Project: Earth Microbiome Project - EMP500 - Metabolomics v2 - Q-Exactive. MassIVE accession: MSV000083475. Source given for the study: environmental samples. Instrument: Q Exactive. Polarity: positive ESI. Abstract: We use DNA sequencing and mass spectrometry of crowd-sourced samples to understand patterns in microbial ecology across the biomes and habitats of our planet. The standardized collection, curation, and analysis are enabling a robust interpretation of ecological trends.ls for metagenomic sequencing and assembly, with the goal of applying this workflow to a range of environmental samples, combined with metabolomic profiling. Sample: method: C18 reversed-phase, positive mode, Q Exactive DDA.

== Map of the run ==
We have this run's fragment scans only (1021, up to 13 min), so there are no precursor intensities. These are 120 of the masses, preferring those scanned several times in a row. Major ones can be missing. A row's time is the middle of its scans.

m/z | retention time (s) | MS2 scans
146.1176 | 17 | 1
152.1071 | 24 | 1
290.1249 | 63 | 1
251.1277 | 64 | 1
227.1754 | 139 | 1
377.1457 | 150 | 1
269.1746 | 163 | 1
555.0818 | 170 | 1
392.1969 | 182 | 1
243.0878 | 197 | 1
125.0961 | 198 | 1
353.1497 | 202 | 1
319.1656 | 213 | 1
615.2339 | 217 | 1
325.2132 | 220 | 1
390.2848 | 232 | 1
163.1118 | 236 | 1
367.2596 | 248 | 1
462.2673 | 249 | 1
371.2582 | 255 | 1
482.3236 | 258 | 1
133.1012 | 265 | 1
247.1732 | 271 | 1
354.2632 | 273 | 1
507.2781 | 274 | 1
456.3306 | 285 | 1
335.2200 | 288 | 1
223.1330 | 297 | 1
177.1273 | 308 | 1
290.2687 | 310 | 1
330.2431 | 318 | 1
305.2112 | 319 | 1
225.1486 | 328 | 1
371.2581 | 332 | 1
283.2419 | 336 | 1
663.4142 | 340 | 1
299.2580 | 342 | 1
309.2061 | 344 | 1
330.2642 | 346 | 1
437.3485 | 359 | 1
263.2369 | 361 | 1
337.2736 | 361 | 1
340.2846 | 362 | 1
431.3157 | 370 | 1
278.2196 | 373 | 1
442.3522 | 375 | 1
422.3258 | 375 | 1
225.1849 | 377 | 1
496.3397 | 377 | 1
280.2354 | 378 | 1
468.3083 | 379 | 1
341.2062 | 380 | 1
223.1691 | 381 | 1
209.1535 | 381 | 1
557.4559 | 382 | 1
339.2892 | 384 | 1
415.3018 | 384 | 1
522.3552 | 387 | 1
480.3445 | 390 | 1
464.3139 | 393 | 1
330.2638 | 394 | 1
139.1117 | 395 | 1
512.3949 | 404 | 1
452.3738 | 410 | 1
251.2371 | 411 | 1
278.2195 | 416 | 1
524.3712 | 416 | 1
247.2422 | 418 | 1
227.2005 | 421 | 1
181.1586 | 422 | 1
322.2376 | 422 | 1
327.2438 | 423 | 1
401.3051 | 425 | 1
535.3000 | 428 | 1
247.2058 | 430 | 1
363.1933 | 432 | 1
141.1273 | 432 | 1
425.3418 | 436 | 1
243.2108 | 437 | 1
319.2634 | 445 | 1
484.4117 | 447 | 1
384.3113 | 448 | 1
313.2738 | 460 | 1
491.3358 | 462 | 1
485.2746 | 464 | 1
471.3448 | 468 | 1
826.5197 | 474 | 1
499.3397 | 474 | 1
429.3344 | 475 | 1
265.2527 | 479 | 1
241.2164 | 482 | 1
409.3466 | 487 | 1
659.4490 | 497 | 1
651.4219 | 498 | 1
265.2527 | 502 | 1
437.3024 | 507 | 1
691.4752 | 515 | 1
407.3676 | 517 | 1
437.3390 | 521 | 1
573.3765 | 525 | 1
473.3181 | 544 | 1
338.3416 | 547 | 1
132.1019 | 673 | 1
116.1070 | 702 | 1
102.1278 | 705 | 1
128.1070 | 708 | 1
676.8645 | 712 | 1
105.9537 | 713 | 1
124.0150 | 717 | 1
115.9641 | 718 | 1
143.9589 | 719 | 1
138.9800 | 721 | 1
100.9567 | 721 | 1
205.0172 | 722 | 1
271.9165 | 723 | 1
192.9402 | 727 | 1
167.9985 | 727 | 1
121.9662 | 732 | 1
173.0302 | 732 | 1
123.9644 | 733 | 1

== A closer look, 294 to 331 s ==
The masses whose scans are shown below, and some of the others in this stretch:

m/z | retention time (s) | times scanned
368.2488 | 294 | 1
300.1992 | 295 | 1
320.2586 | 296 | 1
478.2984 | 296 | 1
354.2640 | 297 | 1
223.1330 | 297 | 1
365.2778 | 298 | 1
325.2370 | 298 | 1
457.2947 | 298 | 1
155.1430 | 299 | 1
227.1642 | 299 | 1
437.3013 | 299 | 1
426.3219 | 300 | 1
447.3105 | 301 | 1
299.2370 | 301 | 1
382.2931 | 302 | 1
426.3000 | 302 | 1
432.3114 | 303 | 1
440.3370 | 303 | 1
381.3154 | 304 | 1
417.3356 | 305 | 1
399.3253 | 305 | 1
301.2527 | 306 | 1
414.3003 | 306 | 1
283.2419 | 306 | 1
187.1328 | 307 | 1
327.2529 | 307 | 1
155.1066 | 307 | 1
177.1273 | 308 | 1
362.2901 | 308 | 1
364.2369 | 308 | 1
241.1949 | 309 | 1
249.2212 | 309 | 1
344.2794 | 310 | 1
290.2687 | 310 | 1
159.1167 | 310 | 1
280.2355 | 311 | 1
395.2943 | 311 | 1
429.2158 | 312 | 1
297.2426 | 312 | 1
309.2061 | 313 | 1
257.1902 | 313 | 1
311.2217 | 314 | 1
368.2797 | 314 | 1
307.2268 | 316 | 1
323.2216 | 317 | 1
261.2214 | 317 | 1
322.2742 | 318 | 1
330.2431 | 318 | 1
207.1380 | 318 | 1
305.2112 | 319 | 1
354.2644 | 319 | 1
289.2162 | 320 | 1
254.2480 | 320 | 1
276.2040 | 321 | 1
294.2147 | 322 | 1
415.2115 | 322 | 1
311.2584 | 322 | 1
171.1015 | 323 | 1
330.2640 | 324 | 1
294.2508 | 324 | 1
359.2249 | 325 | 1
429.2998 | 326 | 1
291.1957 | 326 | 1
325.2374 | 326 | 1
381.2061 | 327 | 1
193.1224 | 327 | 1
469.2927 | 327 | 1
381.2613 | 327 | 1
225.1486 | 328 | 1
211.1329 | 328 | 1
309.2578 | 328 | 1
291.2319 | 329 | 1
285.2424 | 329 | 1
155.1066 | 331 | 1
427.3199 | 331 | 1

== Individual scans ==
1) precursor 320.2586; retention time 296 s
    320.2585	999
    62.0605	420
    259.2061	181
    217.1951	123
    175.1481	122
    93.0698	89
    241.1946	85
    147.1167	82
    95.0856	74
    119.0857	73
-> Assigned ions: 259.2061 C18H27O+, 217.1951 C16H25+, 175.1481 C13H19+, 62.0605 C2H8NO+. Level 3: NAE 18:4 | C20H33NO2 | [M+H]+. Double-bond position and branching are not determined.

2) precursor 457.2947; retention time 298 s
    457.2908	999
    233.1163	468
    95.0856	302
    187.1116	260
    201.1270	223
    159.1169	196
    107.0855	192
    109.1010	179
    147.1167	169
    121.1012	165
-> Small ions: 159.1169 C12H15+, 147.1167 C11H15+, 109.1010 C8H13+, 107.0855 C8H11+, 95.0856 C7H11+. No formula scored well. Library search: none.

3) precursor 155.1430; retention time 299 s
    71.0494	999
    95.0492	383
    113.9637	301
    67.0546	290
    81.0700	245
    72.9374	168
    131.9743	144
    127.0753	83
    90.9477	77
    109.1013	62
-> Assigned product ions: 71.0494 C4H7O+, 67.0546 C5H7+. Likely formula C10H18O ([M+H]+, ion C10H19O+).
Chance of each structure for C10H18O [M+H]+: dec-3-en-2-one, CCCCCCC=CC(C)=O: 36% | dec-2-enal, CCCCCCCC=CC=O: 8% | Linalool, C=CC(C)(O)CCC=C(C)C: 8% | something else: 48%

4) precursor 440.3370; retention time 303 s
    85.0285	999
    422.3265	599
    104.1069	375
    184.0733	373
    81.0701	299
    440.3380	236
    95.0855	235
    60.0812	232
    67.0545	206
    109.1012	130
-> [M+H]+ of CAR 18:2;O, C25H45NO5 (rule-based lipid annotation). Only the carbons, unsaturation and extra oxygens of the chain are known.

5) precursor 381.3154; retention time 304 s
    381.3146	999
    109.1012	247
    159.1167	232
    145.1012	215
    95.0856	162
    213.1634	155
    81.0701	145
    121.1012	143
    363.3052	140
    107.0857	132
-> Assigned product ions: 159.1167 C12H15+, 145.1012 C11H13+, 109.1012 C8H13+, 95.0856 C7H11+. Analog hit: 24-oxocholesterol (LMST01010133) | CC(C)C(=O)CCC(C)C1CCC2C3CC=C4CC(O)CCC4(C)C3CCC12C | [M+H-H2O]+ | delta -2.0157 | -H2. That gives C27H41O+. The formula is firmer than the structure.

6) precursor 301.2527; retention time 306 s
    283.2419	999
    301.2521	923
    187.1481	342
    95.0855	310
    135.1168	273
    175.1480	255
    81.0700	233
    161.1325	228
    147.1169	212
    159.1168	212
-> Fragments: 283.2419 C21H31+, 187.1481 C14H19+, 175.1480 C13H19+, 135.1168 C10H15+, 95.0855 C7H11+, 81.0700 C6H9+. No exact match. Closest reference: 25-Hydroxycholesterol, CC(CCCC(C)(C)O)C1CCC2C3CC=C4CC(O)CCC4(C)C3CCC12C ([M+H-H2O]+ 385.3465), shifted by -84.0939 (-C6H12). Ion formula C21H33O+. Treat the relationship as a lead only.

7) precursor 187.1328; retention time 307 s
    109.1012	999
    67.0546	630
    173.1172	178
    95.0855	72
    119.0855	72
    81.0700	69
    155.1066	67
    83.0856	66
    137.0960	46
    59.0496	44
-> The ion is C10H19O3+.

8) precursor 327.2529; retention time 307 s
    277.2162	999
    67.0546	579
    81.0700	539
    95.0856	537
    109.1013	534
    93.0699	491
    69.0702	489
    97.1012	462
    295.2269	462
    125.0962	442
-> Peaks explained: 277.2162 C18H29O2+, 67.0546 C5H7+. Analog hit: FA 18:1;O methyl ester | [M+H-H2O]+ | delta +31.9898 | +O2. Ion formula C19H35O4+. Reads as two more oxygens. The formula is firmer than the structure.

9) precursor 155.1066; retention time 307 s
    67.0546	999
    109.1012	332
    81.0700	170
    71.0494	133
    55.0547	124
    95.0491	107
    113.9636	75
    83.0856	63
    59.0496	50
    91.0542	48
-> Fragment formulas: 109.1012 C8H13+, 67.0546 C5H7+. The ion is C9H15O2+.

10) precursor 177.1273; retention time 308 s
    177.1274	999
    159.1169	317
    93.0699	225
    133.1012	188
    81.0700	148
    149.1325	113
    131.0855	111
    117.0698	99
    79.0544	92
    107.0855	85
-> Fragment formulas: 159.1169 C12H15+, 93.0699 C7H9+. The ion is C12H17O+.

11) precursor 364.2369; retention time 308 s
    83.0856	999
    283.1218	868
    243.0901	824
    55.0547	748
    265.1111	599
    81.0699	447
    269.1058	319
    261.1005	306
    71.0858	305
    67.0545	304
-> Small ions: 83.0856 C6H11+, 81.0699 C6H9+, 71.0858 C5H11+, 67.0545 C5H7+, 55.0547 C4H7+. No formula scored well. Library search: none.

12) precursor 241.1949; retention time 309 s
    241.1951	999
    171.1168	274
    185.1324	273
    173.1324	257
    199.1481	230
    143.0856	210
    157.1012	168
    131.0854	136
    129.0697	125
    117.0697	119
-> Assigned product ions: 199.1481 C15H19+, 185.1324 C14H17+, 173.1324 C13H17+, 171.1168 C13H15+, 157.1012 C12H13+, 143.0856 C11H11+. The ion is C18H25+.

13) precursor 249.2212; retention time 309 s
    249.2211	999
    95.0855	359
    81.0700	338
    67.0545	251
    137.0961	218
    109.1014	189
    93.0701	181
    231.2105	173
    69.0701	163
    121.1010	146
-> Assigned product ions: 95.0855 C7H11+, 81.0700 C6H9+, 67.0545 C5H7+. The ion is C17H29O+.

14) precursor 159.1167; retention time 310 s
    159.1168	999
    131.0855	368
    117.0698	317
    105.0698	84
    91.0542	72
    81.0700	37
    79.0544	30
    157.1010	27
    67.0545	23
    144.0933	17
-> Fragments: 131.0855 C10H11+, 117.0698 C9H9+, 105.0698 C8H9+. The ion is C12H15+.

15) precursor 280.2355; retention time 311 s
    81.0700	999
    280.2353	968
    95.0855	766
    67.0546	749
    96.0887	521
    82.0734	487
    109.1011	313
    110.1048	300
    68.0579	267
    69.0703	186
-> The ion is C18H31O2+. Likely class: Fatty Acyls. What was isolated is the M+1 isotope of that ion.

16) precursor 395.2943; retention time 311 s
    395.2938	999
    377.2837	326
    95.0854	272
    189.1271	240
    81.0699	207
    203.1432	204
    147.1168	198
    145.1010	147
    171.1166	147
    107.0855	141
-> Assigned ions: 377.2837 C27H37O+, 189.1271 C13H17O+, 95.0854 C7H11+, 81.0699 C6H9+. The ion is C27H39O2+.
Chance of each structure for C27H40O3 [M+H-H2O]+: Calcipotriol, C=C1C(=CC=C2CCCC3(C)C2CCC3C(C)C=CC(O)C2CC2)CC(O)CC1O: 20% | CC(C=CC=C(C)C1CC2C(C)(C)CC(O)CC2(C)O1)=CC=CC=C(C)C=CCO: 4% | something else: 76%

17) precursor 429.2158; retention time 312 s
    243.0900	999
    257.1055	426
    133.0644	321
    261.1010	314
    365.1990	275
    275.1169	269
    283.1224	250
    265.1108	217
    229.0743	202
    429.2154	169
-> Mass differences fit CH2O2 + H2O to 365.1990. Small ions: 133.0644 C9H9O+. No formula scored well. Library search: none.

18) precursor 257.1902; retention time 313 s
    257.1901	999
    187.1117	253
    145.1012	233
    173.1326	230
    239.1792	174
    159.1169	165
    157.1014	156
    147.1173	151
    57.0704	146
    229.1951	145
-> Assigned ions: 187.1117 C13H15O+, 145.1012 C11H13+. The ion is C18H25O+.

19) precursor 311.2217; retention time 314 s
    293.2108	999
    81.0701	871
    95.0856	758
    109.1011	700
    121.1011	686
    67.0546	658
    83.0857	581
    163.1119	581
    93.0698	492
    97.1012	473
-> The ion is C18H31O4+.

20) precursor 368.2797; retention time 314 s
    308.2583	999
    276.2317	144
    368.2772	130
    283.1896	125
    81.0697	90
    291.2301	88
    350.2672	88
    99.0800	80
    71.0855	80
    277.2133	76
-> Assigned ions: 308.2583 C19H34NO2+, 276.2317 C18H30NO+. The ion is C21H38NO4+.

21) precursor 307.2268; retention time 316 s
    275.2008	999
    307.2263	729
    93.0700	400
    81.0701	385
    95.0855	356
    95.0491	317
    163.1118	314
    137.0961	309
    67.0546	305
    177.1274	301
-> Fragment formulas: 275.2008 C18H27O2+, 95.0855 C7H11+, 93.0700 C7H9+, 81.0701 C6H9+. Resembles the [M+H-H2O]+ spectrum of FA 18:3;O2 (m/z 293.2111); the precursor differs by +CH2. Ion formula C19H31O3+. Probably one more CH2 (methylated form or homolog); the site is not known. Treat the relationship as a lead only.

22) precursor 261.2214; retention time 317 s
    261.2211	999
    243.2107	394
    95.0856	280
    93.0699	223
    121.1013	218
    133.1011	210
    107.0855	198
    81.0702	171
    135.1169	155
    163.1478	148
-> Fragments: 243.2107 C18H27+, 133.1011 C10H13+, 95.0856 C7H11+, 93.0699 C7H9+. The ion is C18H29O+.

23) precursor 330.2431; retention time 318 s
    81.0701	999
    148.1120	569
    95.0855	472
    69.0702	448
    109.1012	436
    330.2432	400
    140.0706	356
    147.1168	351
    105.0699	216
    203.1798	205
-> Peaks explained: 148.1120 C10H14N+, 140.0706 C7H10NO2+, 109.1012 C8H13+, 95.0855 C7H11+, 81.0701 C6H9+, 69.0702 C5H9+. The ion is C21H32NO2+.

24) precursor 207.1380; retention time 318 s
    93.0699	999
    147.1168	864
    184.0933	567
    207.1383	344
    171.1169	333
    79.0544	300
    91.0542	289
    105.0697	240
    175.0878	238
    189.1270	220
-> Fragments: 171.1169 C13H15+, 147.1168 C11H15+, 105.0697 C8H9+, 93.0699 C7H9+, 91.0542 C7H7+, 79.0544 C6H7+. The ion is C13H19O2+.

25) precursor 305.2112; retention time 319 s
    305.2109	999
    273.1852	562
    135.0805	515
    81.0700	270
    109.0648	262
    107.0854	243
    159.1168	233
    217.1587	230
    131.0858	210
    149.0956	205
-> Fragment formulas: 159.1168 C12H15+, 135.0805 C9H11O+, 131.0858 C10H11+, 109.0648 C7H9O+, 107.0854 C8H11+, 81.0700 C6H9+. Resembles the [M+H-H2O]+ spectrum of FA 18:3;O2 (m/z 293.2111); the precursor differs by +C. That gives C19H29O3+. The scaffold is a hypothesis.

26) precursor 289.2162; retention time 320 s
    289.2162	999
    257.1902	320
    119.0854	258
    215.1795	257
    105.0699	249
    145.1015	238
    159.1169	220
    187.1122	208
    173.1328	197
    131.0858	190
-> Peaks explained: 257.1902 C18H25O+, 215.1795 C16H23+, 119.0854 C9H11+. The ion is C19H29O2+.

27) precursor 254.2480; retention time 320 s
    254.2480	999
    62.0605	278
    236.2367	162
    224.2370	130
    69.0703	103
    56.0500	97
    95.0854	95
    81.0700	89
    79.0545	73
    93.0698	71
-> Fragment formulas: 236.2367 C16H30N+, 224.2370 C15H30N+, 95.0854 C7H11+, 69.0703 C5H9+, 62.0605 C2H8NO+, 56.0500 C3H6N+. The ion is C16H32NO+.

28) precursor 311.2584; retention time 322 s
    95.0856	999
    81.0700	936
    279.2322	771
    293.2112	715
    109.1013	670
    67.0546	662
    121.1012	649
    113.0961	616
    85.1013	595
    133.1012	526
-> Fragment formulas: 279.2322 C18H31O2+, 95.0856 C7H11+, 81.0700 C6H9+. The ion is C19H35O3+.

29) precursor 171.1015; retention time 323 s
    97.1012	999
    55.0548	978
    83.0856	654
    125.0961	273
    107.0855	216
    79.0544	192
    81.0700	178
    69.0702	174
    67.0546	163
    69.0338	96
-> Fragment formulas: 125.0961 C8H13O+, 107.0855 C8H11+, 97.1012 C7H13+, 83.0856 C6H11+, 79.0544 C6H7+, 55.0548 C4H7+. The ion is C9H15O3+.

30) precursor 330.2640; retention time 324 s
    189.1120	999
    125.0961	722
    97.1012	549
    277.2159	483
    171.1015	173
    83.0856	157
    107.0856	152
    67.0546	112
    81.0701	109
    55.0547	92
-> Fragments: 277.2159 C18H29O2+, 189.1120 C9H17O4+, 125.0961 C8H13O+, 97.1012 C7H13+. The ion is C18H36NO4+.

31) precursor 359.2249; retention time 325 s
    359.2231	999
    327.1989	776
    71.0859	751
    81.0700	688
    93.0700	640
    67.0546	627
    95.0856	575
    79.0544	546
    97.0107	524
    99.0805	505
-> Mass differences fit CH4O to 327.1989. Formula candidates: C19H35O4S+, score 0.75. The first would be C19H34O4S as [M+H]+. Under C19H35O4S+: assigned ions: 327.1989 C18H31O3S+, 93.0700 C7H9+, 81.0700 C6H9+, 71.0859 C5H11+. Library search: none.

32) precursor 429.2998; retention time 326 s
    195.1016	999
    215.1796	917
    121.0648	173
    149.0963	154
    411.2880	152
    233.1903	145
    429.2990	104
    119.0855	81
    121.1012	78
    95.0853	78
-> The ion is C27H41O4+.

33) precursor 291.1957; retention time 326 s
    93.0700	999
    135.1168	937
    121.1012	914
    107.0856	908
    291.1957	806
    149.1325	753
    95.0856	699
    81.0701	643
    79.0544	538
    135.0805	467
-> Peaks explained: 149.1325 C11H17+, 135.1168 C10H15+, 107.0856 C8H11+, 95.0856 C7H11+, 93.0700 C7H9+, 81.0701 C6H9+. The ion is C18H27O3+.

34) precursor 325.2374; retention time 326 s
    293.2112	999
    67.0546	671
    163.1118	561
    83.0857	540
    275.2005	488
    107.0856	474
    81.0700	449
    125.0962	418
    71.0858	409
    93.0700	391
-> Assigned product ions: 293.2112 C18H29O3+, 67.0546 C5H7+. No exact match. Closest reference: FA 18:2;O3 ([M+H-H2O]+ 311.2217), shifted by +14.0157 (+CH2). Ion formula C19H33O4+. The scaffold is a hypothesis.

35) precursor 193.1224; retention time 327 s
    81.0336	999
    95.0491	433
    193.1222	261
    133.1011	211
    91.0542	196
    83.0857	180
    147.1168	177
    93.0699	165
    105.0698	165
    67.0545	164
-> Assigned product ions: 147.1168 C11H15+, 133.1011 C10H13+, 95.0491 C6H7O+, 91.0542 C7H7+, 83.0857 C6H11+, 81.0336 C5H5O+. The ion is C12H17O2+. May be an in-source fragment.

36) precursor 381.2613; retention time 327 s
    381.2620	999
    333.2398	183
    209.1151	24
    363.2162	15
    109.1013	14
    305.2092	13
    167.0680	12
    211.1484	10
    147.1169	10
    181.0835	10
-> Assigned ions: 333.2398 C19H34NaO3+, 305.2092 C17H30NaO3+, 209.1151 C10H18NaO3+, 109.1013 C8H13+. Tentative composition C20H38NaO5+.

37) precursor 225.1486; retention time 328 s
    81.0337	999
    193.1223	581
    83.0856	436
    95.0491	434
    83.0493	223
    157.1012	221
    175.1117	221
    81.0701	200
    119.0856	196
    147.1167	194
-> Peaks explained: 193.1223 C12H17O2+, 83.0856 C6H11+, 81.0337 C5H5O+. Likely formula C13H20O3 ([M+H]+, ion C13H21O3+).
Chance of each structure for C13H20O3 [M+H]+: methyl 8-(furan-2-yl)octanoate, COC(=O)CCCCCCCc1ccco1: 20% | something else: 80%

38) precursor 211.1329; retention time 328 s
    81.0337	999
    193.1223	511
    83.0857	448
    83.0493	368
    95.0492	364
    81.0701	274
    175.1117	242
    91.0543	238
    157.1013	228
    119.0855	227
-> Fragments: 193.1223 C12H17O2+, 81.0337 C5H5O+. The ion is C12H19O3+.

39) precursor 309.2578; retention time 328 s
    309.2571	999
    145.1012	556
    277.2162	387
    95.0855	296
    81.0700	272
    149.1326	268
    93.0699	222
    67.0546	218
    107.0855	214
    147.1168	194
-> Small ions: 149.1326 C11H17+, 145.1012 C11H13+, 95.0855 C7H11+, 93.0699 C7H9+, 81.0700 C6H9+. No formula scored well. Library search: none.

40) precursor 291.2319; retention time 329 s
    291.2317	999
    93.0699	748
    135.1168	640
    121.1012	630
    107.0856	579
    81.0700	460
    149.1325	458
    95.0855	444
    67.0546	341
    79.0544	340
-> Fragments: 149.1325 C11H17+, 135.1168 C10H15+, 107.0856 C8H11+, 95.0855 C7H11+, 93.0699 C7H9+, 81.0700 C6H9+. The ion is C19H31O2+.

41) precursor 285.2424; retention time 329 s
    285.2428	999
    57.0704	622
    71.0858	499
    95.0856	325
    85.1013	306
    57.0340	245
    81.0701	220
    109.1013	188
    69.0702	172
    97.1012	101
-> Fragments: 71.0858 C5H11+, 57.0704 C4H9+. The ion is C17H33O3+.

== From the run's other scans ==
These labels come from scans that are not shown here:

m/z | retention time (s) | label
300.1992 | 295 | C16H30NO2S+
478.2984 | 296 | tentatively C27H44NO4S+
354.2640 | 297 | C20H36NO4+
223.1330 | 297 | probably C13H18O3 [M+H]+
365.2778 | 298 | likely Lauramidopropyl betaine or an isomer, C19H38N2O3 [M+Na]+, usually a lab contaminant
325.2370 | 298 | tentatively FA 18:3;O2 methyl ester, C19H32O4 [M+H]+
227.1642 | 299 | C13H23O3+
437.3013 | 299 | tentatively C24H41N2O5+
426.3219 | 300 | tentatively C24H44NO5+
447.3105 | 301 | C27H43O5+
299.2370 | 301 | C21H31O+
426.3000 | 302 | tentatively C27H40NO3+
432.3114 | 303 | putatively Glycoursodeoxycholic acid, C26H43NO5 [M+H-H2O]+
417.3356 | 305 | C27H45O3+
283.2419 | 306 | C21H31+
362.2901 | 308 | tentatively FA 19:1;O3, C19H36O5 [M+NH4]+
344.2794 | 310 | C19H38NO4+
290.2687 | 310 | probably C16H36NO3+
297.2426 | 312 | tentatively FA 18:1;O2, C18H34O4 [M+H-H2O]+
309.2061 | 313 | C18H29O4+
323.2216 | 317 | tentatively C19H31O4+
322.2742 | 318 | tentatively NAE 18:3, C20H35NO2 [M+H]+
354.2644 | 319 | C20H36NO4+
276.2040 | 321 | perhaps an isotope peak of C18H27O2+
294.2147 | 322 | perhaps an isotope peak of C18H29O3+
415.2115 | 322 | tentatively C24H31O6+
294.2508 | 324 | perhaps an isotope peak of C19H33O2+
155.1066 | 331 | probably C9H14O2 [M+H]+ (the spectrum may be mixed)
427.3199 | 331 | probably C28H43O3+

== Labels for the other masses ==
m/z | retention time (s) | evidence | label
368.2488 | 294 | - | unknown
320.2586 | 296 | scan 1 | NAE 18:4, C20H33NO2 [M+H]+
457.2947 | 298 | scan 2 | unknown
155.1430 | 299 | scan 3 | probably C10H18O [M+H]+
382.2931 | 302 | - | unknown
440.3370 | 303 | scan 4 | CAR 18:2;O, C25H45NO5 [M+H]+
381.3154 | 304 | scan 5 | C27H41O+
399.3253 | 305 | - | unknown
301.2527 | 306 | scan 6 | C21H33O+
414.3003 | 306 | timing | probably [M+H-2H2O]+ of the molecule that gives 432.3114 (putatively Glycoursodeoxycholic acid)
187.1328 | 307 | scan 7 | C10H19O3+
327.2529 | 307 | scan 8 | C19H35O4+
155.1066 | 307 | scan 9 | C9H15O2+
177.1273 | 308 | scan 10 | C12H17O+
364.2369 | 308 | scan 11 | unknown
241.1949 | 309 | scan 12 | C18H25+
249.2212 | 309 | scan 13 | C17H29O+
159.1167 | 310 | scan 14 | C12H15+
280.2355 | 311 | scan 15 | perhaps an isotope peak of C18H31O2+
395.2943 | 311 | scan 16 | C27H39O2+
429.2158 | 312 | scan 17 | unknown
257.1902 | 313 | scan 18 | C18H25O+
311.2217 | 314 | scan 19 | C18H31O4+
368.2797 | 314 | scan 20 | C21H38NO4+
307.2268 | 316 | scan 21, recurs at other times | C19H31O3+ (perhaps background, or a peak's tail)
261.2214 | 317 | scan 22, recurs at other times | C18H29O+ (perhaps background, or a peak's tail)
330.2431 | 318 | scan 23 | C21H32NO2+
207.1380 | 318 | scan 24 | C13H19O2+
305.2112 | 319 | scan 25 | C19H29O3+
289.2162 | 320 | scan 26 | C19H29O2+
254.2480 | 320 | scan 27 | C16H32NO+
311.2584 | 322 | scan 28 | C19H35O3+
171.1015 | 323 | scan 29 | C9H15O3+
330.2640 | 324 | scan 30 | C18H36NO4+
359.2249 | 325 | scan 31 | unknown
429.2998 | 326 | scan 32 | C27H41O4+
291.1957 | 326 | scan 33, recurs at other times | C18H27O3+ (perhaps background, or a peak's tail)
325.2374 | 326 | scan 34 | C19H33O4+
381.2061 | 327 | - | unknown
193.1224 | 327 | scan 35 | C12H17O2+
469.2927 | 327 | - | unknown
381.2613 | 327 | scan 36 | tentatively C20H38NaO5+
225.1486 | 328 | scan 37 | probably C13H20O3 [M+H]+
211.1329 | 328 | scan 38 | C12H19O3+
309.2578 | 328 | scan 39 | unknown
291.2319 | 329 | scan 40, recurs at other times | C19H31O2+ (perhaps background, or a peak's tail)
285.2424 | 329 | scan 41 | C17H33O3+

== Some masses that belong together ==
- At 303 s, 2 masses probably come from one molecule, putatively Glycoursodeoxycholic acid (C26H43NO5): 432.3114 [M+H-H2O]+ and 414.3003 [M+H-2H2O]+.